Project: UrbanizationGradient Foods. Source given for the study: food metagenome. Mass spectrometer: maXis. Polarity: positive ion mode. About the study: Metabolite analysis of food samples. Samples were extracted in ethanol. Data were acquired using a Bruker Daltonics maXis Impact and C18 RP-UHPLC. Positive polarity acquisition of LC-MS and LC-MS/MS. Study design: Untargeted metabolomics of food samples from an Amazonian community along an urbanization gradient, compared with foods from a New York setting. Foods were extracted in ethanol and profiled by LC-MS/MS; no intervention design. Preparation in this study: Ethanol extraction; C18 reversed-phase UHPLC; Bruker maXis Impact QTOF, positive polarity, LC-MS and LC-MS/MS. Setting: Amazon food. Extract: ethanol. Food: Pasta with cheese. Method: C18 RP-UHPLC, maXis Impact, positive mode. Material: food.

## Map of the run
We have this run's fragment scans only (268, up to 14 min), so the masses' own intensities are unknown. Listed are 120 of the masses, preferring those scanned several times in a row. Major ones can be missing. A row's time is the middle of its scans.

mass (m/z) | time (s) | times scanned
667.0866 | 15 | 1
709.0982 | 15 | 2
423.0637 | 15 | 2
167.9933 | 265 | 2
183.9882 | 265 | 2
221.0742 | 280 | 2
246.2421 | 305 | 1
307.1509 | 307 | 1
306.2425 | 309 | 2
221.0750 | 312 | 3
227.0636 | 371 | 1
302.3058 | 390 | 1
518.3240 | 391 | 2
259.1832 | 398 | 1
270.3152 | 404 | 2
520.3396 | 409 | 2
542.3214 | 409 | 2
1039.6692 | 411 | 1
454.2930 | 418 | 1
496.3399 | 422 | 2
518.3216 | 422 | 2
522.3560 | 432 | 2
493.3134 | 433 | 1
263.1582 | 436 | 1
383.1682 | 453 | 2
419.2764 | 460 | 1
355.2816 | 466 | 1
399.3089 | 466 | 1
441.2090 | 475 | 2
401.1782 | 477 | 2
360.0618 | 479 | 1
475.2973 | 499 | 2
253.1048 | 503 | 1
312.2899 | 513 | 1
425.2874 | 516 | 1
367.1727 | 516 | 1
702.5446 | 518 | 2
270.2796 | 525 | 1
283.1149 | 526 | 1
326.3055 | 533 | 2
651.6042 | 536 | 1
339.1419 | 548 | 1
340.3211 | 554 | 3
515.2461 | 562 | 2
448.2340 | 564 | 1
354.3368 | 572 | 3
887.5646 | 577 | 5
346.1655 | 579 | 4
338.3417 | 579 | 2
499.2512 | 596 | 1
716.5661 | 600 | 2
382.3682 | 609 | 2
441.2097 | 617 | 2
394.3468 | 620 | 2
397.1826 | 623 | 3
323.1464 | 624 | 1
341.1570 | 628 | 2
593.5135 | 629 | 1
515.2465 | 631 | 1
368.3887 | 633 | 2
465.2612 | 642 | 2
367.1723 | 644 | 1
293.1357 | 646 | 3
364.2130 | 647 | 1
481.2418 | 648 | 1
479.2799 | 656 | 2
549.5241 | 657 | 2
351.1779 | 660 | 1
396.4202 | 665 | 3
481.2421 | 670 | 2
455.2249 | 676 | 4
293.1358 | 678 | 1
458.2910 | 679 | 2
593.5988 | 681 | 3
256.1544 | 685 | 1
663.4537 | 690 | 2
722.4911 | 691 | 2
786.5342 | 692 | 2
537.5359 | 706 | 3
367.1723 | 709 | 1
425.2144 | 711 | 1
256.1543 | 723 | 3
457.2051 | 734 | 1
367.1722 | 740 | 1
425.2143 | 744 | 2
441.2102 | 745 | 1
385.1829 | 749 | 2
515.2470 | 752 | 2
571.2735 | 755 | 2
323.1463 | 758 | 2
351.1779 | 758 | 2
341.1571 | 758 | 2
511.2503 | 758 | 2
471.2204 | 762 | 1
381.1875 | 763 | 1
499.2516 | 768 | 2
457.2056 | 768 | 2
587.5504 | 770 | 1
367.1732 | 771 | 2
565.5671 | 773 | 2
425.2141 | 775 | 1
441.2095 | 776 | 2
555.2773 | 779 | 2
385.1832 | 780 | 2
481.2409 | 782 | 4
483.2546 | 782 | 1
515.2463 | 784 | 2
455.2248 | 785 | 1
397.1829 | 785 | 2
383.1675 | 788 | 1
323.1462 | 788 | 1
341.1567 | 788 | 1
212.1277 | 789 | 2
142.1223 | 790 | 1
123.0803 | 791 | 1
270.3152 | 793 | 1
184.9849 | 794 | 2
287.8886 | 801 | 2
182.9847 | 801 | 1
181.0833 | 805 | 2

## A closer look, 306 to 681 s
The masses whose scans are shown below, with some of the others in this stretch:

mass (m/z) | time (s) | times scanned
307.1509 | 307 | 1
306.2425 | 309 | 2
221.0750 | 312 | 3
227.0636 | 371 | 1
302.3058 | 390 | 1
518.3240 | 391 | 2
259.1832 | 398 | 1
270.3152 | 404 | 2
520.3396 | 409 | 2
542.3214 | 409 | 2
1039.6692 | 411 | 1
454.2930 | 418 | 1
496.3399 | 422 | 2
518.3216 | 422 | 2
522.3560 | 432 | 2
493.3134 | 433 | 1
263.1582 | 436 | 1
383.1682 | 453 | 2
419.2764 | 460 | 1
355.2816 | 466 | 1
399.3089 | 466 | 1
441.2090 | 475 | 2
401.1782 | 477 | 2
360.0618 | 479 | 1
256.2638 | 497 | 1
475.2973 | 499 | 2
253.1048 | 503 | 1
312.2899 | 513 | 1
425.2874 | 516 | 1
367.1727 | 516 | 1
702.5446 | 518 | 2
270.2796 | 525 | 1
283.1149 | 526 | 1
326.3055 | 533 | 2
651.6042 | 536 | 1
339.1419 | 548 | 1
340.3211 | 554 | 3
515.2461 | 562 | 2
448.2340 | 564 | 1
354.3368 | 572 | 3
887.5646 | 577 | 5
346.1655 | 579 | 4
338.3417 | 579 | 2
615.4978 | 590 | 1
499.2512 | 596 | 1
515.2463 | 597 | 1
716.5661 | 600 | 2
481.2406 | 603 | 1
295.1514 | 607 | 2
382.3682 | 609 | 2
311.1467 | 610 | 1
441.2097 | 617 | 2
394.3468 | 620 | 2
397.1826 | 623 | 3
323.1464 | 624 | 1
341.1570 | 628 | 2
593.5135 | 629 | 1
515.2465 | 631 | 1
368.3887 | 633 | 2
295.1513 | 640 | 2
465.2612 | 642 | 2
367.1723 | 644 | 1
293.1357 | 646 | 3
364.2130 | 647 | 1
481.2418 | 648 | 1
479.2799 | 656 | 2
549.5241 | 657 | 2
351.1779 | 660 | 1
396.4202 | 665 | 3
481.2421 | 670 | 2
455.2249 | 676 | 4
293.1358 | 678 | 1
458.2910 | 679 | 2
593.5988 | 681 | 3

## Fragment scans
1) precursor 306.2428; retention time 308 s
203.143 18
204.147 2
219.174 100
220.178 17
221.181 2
Composition C19H32NO2+; not identified further. Confidence 1.00. Likely class: Benzene and substituted derivatives.
Annotated peaks:
  219.174 C15H23O+ (loss of C4H9NO)
  203.143 C14H19O+

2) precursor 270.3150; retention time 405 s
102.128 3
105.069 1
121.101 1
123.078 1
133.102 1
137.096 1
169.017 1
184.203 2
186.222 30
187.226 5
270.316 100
Composition C18H40N+; not identified further. Confidence 1.00. Likely class: Organonitrogen compounds. May be an in-source fragment.
Annotated peaks:
  270.316 C18H40N+ (precursor)
  186.222 C12H28N+ (loss of C6H12)
  102.128 C6H16N+

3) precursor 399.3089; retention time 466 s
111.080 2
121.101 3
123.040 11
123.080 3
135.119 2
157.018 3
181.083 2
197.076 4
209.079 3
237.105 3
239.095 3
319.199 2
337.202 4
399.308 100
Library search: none. No confident formula. By mass alone: 121.101 C9H13+.

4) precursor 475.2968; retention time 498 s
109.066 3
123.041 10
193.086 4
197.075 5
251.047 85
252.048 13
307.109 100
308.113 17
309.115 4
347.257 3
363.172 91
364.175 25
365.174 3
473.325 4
C28H44O4P+; most likely C28H43O4P as [M+H]+. No structure assigned. Confidence 0.88. Likely class: Organic phosphoric acids and derivatives.
Annotated peaks:
  363.172 C20H28O4P+
  307.109 C16H20O4P+
  251.047 C12H12O4P+

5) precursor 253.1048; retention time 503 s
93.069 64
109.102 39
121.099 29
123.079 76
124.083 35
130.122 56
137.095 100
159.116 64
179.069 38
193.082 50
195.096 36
Ion formula probably C11H18NaO5+. A better scan would help confirm this. Confidence 0.71.
Annotated peaks:
  137.095 C9H13O+
  93.069 C7H9+

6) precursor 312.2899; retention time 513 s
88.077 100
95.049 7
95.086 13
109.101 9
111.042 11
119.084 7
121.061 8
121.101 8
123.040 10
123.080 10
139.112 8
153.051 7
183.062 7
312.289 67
Composition C19H38NO2+; not identified further. A better scan would help confirm this.

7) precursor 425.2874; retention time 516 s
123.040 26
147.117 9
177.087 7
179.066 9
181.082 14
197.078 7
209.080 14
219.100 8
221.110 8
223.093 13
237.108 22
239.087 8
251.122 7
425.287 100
Ion formula probably C22H42NaO6+.

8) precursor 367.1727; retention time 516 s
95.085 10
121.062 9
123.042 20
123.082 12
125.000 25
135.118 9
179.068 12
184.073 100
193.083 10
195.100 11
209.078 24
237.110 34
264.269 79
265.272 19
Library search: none. No confident formula. By mass alone: 95.085 C7H11+.

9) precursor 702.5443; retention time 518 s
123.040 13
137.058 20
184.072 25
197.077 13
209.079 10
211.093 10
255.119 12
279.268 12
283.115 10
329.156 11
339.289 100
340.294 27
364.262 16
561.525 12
Composition C39H77NO7P+; not identified further. Confidence 0.98. Likely class: Glycerophospholipids.
Annotated peaks:
  561.525 C37H69O3+
  339.289 C21H39O3+
  279.268 C19H35O+
  184.072 C5H15NO4P+

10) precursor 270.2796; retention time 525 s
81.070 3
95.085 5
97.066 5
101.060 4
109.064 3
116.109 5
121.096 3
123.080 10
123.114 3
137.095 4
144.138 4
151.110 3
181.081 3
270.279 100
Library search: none. No confident formula. By mass alone: 144.138 C8H18NO+.

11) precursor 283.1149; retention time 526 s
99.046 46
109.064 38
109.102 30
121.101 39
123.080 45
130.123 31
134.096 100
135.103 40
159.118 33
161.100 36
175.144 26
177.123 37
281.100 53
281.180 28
Ion formula probably C12H20NaO6+. A better scan would help confirm this.

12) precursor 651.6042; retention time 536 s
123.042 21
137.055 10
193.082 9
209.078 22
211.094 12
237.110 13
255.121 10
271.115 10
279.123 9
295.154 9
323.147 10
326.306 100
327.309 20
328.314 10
Ion formula probably C40H79N2O4+. Confidence 0.55.
Annotated peaks:
  326.306 C20H40NO2+

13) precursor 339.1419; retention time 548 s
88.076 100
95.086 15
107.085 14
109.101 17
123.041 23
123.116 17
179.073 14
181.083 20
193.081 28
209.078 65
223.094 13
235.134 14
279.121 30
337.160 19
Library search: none. No confident formula. Precursor loses C2H4O2 to 279.121. By mass alone: 123.116 C9H15+, 109.101 C8H13+, 107.085 C8H11+, 88.076 C4H10NO+.

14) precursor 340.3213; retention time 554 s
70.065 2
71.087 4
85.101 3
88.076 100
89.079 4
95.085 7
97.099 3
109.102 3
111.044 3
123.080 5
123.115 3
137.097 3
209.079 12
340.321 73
C21H42NO2+; most likely C21H41NO2 as [M+H]+. No structure assigned. Confidence 0.78.
Annotated peaks:
  340.321 C21H42NO2+ (precursor)
  95.085 C7H11+
  88.076 C4H10NO+
Chance of each structure for C21H41NO2 [M+H]+:
  1-morpholin-4-ylheptadecan-1-one, CCCCCCCCCCCCCCCCC(=O)N1CCOCC1: 0.28
  something else: 0.72

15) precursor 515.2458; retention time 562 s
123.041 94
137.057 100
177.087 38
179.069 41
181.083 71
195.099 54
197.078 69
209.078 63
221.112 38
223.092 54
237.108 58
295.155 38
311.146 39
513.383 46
Ion formula probably C23H40NaO11+. A better scan would help confirm this. Confidence 0.74.

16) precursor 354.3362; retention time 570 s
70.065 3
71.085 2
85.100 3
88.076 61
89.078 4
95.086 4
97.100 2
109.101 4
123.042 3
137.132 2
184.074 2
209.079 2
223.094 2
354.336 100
C22H44NO2+; most likely C22H43NO2 as [M+H]+. No structure assigned. Confidence 0.87.
Annotated peaks:
  354.336 C22H44NO2+ (precursor)
  109.101 C8H13+
  95.086 C7H11+
  88.076 C4H10NO+
  85.100 C6H13+
  70.065 C4H8N+
Chance of each structure for C22H43NO2 [M+H]+:
  1-morpholin-4-yloctadecan-1-one, CCCCCCCCCCCCCCCCCC(=O)N1CCOCC1: 0.27
  something else: 0.73

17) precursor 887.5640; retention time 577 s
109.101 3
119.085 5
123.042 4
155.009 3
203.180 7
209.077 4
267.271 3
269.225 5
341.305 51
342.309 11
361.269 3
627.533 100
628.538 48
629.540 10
C47H84O13P+; most likely C47H83O13P as [M+H]+. No structure assigned. Confidence 0.98. Likely class: Glycerophospholipids.
Annotated peaks:
  627.533 C41H71O4+
  341.305 C21H41O3+
  269.225 C20H29+
  119.085 C9H11+

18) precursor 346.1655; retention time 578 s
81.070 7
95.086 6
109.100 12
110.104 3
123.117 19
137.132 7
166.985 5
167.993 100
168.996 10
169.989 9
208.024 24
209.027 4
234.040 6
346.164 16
Ion formula probably C19H24NO5+. The call may need more than this one scan. Confidence 0.73.
Annotated peaks:
  346.164 C19H24NO5+ (precursor)
  234.040 C11H8NO5+
  208.024 C9H6NO5+
  137.132 C10H17+
  123.117 C9H15+
  109.100 C8H13+
  95.086 C7H11+
  81.070 C6H9+

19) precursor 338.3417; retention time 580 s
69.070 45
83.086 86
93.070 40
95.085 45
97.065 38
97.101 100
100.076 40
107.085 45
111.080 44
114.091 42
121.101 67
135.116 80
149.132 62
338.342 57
C22H44NO+; most likely C22H43NO as [M+H]+. No structure assigned. Confidence 0.96. Likely class: Fatty Acyls.
Annotated peaks:
  338.342 C22H44NO+ (precursor)
  149.132 C11H17+
  135.116 C10H15+
  121.101 C9H13+
  114.091 C6H12NO+
  111.080 C7H11O+
  107.085 C8H11+
  100.076 C5H10NO+
  97.101 C7H13+
  97.065 C6H9O+
  95.085 C7H11+
  93.070 C7H9+
  83.086 C6H11+
  69.070 C5H9+

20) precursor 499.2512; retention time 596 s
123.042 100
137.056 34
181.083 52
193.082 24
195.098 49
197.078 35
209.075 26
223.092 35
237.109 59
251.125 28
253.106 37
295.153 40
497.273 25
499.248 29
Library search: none. No confident formula.

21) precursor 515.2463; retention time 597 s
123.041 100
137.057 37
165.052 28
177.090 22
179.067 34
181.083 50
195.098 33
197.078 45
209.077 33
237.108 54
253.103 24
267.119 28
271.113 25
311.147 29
Ion formula probably C23H40NaO11+. A better scan would help confirm this. Confidence 0.51.
Annotated peaks:
  271.113 C11H20NaO6+
  267.119 C12H20NaO5+
  253.103 C11H18NaO5+
  177.090 C11H13O2+
  165.052 C7H10NaO3+

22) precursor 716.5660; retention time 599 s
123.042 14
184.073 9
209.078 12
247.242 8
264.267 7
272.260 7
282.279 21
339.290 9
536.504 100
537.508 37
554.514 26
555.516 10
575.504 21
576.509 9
A weak lead: HexCer 34:1;O3, C40H77NO9, [M+H]+. Confidence 0.52.
Annotated peaks:
  575.504 C37H67O4+
  554.514 C34H68NO4+
  536.504 C34H66NO3+
  339.290 C21H39O3+
  282.279 C18H36NO+
  264.267 C18H34N+
  247.242 C18H31+

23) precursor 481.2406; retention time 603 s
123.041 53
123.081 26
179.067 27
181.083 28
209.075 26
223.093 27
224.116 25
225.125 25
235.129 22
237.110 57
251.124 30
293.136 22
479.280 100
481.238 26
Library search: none. No confident formula.

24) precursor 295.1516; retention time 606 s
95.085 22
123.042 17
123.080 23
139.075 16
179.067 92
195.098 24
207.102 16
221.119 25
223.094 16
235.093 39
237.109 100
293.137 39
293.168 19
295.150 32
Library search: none. No confident formula. By mass alone: 95.085 C7H11+.

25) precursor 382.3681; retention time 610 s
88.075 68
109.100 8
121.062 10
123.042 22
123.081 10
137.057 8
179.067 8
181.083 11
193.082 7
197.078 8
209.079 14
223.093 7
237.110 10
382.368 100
Ion formula probably C24H48NO2+. A better scan would help confirm this.

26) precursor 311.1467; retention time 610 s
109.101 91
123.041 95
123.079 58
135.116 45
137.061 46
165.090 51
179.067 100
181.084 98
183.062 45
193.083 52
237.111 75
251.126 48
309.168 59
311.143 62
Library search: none. No confident formula. By mass alone: 135.116 C10H15+, 109.101 C8H13+.

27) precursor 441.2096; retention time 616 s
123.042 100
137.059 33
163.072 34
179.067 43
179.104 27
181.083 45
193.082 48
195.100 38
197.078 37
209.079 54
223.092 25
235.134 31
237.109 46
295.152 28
C20H34NaO9+; most likely C20H34O9 as [M+Na]+. No structure assigned. A better scan would help confirm this. Confidence 0.81.
Annotated peaks:
  295.152 C14H24NaO5+
  223.092 C10H16NaO4+
  179.104 C9H16NaO2+
  163.072 C8H12NaO2+

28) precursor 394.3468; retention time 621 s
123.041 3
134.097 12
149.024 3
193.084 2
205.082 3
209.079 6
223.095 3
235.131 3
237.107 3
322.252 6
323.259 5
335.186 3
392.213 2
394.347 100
[M+H]+ of C28H43N; best candidate, uncertain: DODPA, CC(C)(C)CC(C)(C)c1ccc(Nc2ccc(C(C)(C)CC(C)(C)C)cc2)cc1.

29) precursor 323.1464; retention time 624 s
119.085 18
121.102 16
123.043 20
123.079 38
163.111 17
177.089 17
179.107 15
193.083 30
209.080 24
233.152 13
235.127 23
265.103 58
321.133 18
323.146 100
Ion formula probably C15H24NaO6+. Confidence 0.78.
Annotated peaks:
  323.146 C15H24NaO6+ (precursor)
  265.103 C12H18NaO5+ (loss of C3H6O)
  179.107 C11H15O2+
  177.089 C9H14NaO2+
  163.111 C11H15O+
  121.102 C9H13+
  119.085 C9H11+

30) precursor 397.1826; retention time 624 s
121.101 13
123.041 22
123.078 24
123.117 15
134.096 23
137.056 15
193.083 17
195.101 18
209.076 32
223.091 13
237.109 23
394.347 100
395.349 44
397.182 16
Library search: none. No confident formula. By mass alone: 134.096 C9H12N+, 123.117 C9H15+, 121.101 C9H13+.

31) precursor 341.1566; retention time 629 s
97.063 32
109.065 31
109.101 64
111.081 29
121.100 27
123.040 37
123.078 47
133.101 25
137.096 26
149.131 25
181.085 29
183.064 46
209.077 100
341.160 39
Ion formula probably C15H26NaO7+. Another ion of the same compound would help confirm this. Confidence 0.69.
Annotated peaks:
  341.160 C15H26NaO7+ (precursor)
  137.096 C9H13O+
  133.101 C10H13+
  121.100 C9H13+
  109.101 C8H13+
  109.065 C7H9O+
  97.063 C4H10NaO+

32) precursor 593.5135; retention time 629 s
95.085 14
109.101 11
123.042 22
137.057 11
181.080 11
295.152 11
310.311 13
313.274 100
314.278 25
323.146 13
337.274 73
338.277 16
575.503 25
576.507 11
C37H69O5+; most likely C37H68O5 as [M+H]+. No structure assigned. Confidence 0.97. Likely class: Glycerolipids.
Annotated peaks:
  575.503 C37H67O4+ (loss of H2O)
  337.274 C21H37O3+
  313.274 C19H37O3+
  109.101 C8H13+
  95.085 C7H11+

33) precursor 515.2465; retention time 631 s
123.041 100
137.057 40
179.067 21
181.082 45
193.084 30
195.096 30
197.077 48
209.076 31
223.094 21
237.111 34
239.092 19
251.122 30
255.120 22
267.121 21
Ion formula probably C21H35N6O9+. The call may need more than this one scan. Confidence 0.78.
Annotated peaks:
  267.121 C14H19O5+
  255.120 C9H15N6O3+
  251.122 C9H19N2O6+
  223.094 C8H11N6O2+

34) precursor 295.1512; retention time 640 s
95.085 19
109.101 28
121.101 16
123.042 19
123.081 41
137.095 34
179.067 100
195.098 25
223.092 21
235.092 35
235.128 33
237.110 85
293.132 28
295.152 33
Ion formula probably C14H24NaO5+. The call may need more than this one scan. Confidence 0.71.
Annotated peaks:
  295.152 C14H24NaO5+ (precursor)
  235.092 C11H16NaO4+ (loss of C3H8O)
  121.101 C9H13+
  109.101 C8H13+
  95.085 C7H11+
Chance of each structure for C14H24O5 [M+Na]+:
  CC(=O)OC1CC(C(C)(C)O)C(OC(C)=O)CC1C: 0.20
  CC(=O)OCC(C)C1OCC(OC(C)=O)C(C)C1C: 0.03
  CCC1(C(C)C)OC(OC(C)=O)C(OC(C)=O)C1C: 0.03
  something else: 0.74

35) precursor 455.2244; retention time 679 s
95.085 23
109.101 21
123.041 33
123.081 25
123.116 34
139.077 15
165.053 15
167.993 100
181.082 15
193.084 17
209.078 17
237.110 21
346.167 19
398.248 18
C21H36NaO9+; most likely C21H36O9 as [M+Na]+. No structure assigned. Confidence 0.71.
Annotated peaks:
  165.053 C7H10NaO3+
  123.116 C9H15+
  109.101 C8H13+
  95.085 C7H11+

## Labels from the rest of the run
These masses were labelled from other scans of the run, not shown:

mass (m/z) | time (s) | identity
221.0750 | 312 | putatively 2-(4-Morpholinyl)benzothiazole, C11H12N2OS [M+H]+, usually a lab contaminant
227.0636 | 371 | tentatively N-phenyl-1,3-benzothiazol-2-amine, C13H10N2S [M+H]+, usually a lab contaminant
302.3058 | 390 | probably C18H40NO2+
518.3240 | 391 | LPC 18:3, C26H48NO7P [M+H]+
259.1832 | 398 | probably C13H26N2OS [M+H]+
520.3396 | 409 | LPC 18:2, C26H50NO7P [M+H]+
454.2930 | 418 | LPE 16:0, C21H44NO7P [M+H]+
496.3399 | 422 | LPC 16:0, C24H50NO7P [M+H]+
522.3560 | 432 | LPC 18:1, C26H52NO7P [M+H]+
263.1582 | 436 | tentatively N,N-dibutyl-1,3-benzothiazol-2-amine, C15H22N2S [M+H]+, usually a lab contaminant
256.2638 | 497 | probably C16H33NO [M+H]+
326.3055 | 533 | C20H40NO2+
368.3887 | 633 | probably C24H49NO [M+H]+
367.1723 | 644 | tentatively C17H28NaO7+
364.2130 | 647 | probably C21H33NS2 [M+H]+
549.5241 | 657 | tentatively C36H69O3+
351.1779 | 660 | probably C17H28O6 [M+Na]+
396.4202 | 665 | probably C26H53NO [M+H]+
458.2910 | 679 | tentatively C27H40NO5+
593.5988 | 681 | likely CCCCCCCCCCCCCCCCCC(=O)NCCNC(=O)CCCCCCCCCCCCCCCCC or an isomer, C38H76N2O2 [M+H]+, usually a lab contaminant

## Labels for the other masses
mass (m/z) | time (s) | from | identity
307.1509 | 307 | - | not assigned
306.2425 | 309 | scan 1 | C19H32NO2+
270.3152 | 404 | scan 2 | C18H40N+
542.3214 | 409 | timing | probably [M+Na]+ of the molecule that gives 520.3396 (LPC 18:2)
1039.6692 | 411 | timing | probably [2M+H]+ of the molecule that gives 520.3396 (LPC 18:2)
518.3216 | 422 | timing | probably [M+Na]+ of the molecule that gives 496.3399 (LPC 16:0)
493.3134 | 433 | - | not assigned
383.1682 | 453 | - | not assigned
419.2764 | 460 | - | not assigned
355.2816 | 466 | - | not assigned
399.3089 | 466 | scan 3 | not assigned
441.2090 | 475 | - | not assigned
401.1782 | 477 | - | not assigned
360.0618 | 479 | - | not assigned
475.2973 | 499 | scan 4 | probably C28H43O4P [M+H]+
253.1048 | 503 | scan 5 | tentatively C11H18NaO5+
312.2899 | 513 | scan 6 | probably C19H38NO2+
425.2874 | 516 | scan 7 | tentatively C22H42NaO6+
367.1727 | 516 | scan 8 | not assigned
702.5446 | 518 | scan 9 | C39H77NO7P+
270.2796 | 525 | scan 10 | not assigned
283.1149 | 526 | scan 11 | tentatively C12H20NaO6+
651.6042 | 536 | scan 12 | tentatively C40H79N2O4+
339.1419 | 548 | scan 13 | not assigned
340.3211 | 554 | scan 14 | probably C21H41NO2 [M+H]+
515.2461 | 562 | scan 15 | tentatively C23H40NaO11+
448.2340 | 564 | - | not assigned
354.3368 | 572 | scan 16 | probably C22H43NO2 [M+H]+
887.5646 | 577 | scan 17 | probably C47H83O13P [M+H]+
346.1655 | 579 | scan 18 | tentatively C19H24NO5+
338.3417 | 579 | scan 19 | probably C22H43NO [M+H]+
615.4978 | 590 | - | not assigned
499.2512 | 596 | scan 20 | not assigned
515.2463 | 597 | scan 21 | tentatively C23H40NaO11+
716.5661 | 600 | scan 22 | tentatively HexCer 34:1;O3, C40H77NO9 [M+H]+
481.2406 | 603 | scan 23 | not assigned
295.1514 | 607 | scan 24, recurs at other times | not assigned (perhaps background, or a peak's tail)
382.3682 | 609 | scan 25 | tentatively C24H48NO2+
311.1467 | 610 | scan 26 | not assigned
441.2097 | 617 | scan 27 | probably C20H34O9 [M+Na]+
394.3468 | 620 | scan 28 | tentatively DODPA, C28H43N [M+H]+, usually a lab contaminant
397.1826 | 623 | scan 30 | not assigned
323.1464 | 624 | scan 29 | tentatively C15H24NaO6+
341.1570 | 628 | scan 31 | tentatively C15H26NaO7+
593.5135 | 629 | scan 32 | probably C37H68O5 [M+H]+
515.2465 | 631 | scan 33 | tentatively C21H35N6O9+
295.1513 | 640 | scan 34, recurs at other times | tentatively C14H24NaO5+ (perhaps background, or a peak's tail)
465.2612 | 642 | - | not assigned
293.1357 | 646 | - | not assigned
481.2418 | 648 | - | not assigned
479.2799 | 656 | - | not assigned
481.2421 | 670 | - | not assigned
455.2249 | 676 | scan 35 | probably C21H36O9 [M+Na]+
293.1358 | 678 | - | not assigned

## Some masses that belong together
- At 409 s, 3 masses probably come from one molecule, LPC 18:2 (C26H50NO7P): 520.3396 [M+H]+, 542.3214 [M+Na]+ and 1039.6692 [2M+H]+.
- At 422 s, 2 masses probably come from one molecule, LPC 16:0 (C24H50NO7P): 496.3399 [M+H]+ and 518.3216 [M+Na]+.